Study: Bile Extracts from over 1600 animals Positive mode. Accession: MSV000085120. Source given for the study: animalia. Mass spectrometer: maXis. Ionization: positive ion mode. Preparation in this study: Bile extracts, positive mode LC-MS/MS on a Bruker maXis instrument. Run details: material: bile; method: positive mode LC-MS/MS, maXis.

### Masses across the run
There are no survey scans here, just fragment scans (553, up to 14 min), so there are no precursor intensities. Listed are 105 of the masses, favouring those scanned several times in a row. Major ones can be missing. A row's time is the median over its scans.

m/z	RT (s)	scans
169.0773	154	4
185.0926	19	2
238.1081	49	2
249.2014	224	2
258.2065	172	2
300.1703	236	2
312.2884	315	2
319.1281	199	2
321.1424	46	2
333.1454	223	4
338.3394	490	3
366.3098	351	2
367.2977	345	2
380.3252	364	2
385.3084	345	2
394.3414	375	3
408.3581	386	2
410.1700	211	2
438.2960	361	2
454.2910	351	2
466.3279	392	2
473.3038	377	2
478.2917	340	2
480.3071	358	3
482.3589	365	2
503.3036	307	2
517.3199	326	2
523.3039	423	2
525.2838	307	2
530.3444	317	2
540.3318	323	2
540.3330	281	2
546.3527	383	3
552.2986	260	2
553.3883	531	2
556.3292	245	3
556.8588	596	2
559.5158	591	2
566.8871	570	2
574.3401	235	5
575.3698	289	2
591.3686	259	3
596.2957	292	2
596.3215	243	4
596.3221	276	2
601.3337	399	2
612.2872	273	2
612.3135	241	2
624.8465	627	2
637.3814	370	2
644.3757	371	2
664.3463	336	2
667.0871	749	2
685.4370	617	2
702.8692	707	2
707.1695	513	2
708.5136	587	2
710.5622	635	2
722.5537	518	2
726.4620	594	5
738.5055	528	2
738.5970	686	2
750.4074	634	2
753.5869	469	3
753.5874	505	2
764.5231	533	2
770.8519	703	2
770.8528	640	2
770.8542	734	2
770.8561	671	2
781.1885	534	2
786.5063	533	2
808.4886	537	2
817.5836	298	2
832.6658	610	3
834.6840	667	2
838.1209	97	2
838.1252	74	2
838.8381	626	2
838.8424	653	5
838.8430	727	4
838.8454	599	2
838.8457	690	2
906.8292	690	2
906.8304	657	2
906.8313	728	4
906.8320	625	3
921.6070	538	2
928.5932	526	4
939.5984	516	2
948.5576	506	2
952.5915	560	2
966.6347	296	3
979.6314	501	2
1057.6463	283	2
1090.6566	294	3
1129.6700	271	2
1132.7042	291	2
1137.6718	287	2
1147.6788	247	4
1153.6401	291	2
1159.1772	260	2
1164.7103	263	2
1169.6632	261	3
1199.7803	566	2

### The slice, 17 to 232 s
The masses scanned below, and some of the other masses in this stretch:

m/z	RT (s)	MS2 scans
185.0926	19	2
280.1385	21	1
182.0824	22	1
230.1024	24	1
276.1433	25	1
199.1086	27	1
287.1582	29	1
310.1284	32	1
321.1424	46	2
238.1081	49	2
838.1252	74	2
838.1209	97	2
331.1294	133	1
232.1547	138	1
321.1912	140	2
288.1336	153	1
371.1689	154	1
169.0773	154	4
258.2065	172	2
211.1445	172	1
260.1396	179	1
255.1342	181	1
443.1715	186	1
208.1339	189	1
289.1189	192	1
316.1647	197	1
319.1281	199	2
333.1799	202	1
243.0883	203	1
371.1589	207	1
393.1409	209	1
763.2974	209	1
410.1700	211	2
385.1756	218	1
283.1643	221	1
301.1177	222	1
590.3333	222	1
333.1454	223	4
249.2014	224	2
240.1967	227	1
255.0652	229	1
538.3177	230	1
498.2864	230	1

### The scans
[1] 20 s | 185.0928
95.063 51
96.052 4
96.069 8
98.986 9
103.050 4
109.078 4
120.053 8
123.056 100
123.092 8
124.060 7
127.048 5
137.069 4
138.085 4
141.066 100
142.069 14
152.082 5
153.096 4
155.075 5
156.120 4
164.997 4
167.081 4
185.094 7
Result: Ion formula probably C11H14NaO+. Another ion of the same compound would help confirm this. Some main peaks are unassigned, so the spectrum may be mixed.

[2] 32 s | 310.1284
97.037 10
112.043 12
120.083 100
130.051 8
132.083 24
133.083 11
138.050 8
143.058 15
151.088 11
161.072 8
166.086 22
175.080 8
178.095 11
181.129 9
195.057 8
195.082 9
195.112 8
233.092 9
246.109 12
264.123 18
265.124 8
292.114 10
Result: Mass differences fit CH2O2 to 264.123. Ion formula probably C15H20NO6+. Some main peaks are unassigned, so the spectrum may be mixed.

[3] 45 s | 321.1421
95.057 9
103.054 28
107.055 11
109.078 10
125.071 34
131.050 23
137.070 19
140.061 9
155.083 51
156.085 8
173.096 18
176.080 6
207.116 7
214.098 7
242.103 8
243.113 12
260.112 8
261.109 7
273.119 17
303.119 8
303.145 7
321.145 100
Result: Ion formula probably C16H21N2O5+.

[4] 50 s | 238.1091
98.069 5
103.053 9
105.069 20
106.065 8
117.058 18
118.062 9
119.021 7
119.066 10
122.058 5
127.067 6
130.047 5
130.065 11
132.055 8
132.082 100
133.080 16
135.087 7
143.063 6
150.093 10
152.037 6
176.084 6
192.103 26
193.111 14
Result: Mass differences fit CH2O2 to 192.103. Small ions: 132.082 C9H10N+, 130.065 C9H8N+, 106.065 C7H8N+. Candidate ion formulas, none certain: C12H17ClN3+ 0.27.

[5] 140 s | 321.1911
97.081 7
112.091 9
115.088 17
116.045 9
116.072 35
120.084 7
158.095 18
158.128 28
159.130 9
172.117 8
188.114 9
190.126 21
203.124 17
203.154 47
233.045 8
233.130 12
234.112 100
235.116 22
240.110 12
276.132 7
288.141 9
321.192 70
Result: Peaks explained: 234.112 C13H16NO3+, 203.154 C13H19N2+. Ion C16H25N4O3+, likely [M+H]+ of C16H24N4O3; structure open. (p = 0.75)

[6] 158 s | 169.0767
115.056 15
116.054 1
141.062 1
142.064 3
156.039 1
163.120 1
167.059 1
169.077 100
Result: Ion formula C11H9N2+; adduct and structure open. A better scan would help confirm this.

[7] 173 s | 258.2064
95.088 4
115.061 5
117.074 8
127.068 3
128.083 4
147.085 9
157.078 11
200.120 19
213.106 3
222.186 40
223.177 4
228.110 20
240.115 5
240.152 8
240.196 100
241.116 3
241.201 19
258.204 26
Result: Ion C14H28NO3+, likely [M+H]+ of C14H27NO3; structure open. (p = 0.91)

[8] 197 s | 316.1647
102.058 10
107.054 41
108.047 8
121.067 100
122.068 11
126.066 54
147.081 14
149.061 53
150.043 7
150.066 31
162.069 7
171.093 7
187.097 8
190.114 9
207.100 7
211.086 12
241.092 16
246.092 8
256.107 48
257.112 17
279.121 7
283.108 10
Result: Assigned product ions: 256.107 C14H14N3O2+, 150.066 C7H8N3O+, 147.081 C10H11O+, 126.066 C5H8N3O+. Ion formula probably C17H22N3O3+.

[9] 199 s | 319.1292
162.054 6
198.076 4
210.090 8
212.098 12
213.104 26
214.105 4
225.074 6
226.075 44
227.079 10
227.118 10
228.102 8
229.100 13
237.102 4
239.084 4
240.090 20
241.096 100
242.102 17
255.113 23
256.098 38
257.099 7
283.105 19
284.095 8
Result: Ion C16H19N2O5+, likely [M+H]+ of C16H18N2O5; structure open. (p = 0.92).
Possible structures for C16H18N2O5 [M+H]+ (probability): C=CC1=C(C)C(O)(C=C2NC(=O)C(CCC(=O)O)=C2C)NC1=O 0.09 | C=CC1=C(C)C(=O)NC1(O)C=C1NC(=O)C(CCC(=O)O)=C1C 0.08 | C=CC1=C(C)C(=O)NC1=CC1(O)NC(=O)C(CCC(=O)O)=C1C 0.05 | none of these 0.78

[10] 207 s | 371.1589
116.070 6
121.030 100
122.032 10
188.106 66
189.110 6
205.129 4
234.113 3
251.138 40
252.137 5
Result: Ion formula probably C20H23N2O5+. A better scan would help confirm this.

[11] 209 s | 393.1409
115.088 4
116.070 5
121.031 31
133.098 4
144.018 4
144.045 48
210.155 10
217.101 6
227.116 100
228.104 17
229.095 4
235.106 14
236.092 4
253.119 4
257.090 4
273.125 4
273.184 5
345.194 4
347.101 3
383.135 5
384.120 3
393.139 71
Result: Ion formula probably C20H22N2NaO5+. Another ion of the same compound would help confirm this. (p = 0.61)

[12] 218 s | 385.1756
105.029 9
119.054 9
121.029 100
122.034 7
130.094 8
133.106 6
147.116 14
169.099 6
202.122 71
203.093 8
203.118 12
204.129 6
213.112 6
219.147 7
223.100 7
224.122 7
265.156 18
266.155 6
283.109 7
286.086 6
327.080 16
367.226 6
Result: Ion formula probably C21H25N2O5+. (p = 0.61)

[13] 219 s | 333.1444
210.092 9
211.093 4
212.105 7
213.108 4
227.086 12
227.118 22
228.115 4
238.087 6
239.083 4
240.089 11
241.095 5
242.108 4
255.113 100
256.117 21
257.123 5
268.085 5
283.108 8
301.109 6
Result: Ion C17H21N2O5+, likely [M+H]+ of C17H20N2O5; structure open. (p = 0.87)

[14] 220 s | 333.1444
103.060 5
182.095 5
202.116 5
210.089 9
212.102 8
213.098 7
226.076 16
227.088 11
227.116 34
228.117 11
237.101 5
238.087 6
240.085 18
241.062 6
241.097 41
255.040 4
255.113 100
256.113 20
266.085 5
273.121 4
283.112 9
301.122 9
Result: Ion C17H21N2O5+, likely [M+H]+ of C17H20N2O5; structure open. (p = 0.86)

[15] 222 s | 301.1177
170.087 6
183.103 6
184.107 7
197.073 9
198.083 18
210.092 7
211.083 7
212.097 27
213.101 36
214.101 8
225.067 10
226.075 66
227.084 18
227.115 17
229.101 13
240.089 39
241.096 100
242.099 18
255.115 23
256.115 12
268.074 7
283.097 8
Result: Mass differences fit C2H4O2 to 241.096. Assigned product ions: 241.096 C14H13N2O2+, 225.067 C13H9N2O2+, 213.101 C13H13N2O+. Ion C16H17N2O4+, likely [M+H]+ of C16H16N2O4; structure open. (p = 0.74)

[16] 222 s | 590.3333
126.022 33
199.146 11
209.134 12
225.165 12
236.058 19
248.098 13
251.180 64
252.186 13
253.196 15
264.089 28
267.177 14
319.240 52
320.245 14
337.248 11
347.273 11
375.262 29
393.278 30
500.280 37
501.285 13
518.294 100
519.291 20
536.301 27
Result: Mass differences fit 3 H2O to 536.301. Ion formula probably C29H52NO9S+. Another ion of the same compound would help confirm this. (p = 0.83)

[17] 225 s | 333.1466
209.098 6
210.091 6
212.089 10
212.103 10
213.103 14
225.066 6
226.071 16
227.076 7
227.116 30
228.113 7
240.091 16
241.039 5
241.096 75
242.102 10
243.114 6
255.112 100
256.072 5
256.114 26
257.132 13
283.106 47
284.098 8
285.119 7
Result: Ion formula probably C17H21N2O5+. Another ion of the same compound would help confirm this. (p = 0.65)

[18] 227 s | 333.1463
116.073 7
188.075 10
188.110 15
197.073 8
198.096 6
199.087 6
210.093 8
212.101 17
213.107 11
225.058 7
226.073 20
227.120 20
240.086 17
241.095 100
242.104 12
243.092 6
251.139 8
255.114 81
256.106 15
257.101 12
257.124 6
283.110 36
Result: Ion C17H21N2O5+, likely [M+H]+ of C17H20N2O5; structure open. (p = 0.87)

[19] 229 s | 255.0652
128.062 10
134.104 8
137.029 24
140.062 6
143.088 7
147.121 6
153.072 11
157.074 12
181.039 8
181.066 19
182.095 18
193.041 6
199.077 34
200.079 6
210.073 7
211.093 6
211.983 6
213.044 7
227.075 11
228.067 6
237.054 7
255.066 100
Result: Mass differences fit H2O to 237.054, C2H2O3 to 181.066. Ion C15H11O4+, likely [M+H]+ of C15H10O4; structure open.

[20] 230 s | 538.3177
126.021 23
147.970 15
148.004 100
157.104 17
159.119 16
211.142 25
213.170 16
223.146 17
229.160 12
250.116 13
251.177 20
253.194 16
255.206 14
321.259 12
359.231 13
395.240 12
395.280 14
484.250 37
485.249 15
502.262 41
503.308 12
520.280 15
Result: Ion formula C29H48NO6S+; adduct and structure open. A better scan would help confirm this.

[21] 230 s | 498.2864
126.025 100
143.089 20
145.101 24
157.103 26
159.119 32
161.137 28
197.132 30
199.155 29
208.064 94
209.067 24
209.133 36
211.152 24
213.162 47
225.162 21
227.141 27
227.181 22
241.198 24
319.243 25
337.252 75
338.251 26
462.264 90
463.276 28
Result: Mass differences fit 2 H2O to 462.264. Ion formula C26H44NO6S+; adduct and structure open. (p = 0.98)

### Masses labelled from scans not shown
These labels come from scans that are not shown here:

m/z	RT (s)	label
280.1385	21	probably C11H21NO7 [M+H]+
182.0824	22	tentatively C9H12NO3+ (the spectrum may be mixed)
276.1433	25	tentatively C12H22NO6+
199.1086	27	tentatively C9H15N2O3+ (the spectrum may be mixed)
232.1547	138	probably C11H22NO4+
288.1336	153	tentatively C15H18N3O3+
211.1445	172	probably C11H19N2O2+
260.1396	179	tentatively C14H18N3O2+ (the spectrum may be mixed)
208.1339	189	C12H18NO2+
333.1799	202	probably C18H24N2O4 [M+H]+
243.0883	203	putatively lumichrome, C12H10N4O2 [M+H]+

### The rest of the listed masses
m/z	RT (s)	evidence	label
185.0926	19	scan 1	tentatively C11H14NaO+ (the spectrum may be mixed)
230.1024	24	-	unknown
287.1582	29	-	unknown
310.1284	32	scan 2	tentatively C15H20NO6+ (the spectrum may be mixed)
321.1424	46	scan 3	tentatively C16H21N2O5+
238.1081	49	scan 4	unknown
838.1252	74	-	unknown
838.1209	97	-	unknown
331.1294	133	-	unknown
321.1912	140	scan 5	probably C16H24N4O3 [M+H]+
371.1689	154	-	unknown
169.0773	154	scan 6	probably C11H9N2+
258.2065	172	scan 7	probably C14H27NO3 [M+H]+
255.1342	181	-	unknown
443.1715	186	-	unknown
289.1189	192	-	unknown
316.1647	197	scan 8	tentatively C17H22N3O3+
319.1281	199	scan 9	probably C16H18N2O5 [M+H]+
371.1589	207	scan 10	tentatively C20H23N2O5+
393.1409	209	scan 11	tentatively C20H22N2NaO5+
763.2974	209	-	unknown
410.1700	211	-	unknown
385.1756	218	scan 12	tentatively C21H25N2O5+
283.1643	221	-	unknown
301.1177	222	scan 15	probably C16H16N2O4 [M+H]+
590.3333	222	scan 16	tentatively C29H52NO9S+
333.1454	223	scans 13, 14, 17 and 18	probably C17H20N2O5 [M+H]+
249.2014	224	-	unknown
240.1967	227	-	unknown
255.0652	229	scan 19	probably C15H10O4 [M+H]+
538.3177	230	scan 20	probably C29H48NO6S+
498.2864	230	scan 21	C26H44NO6S+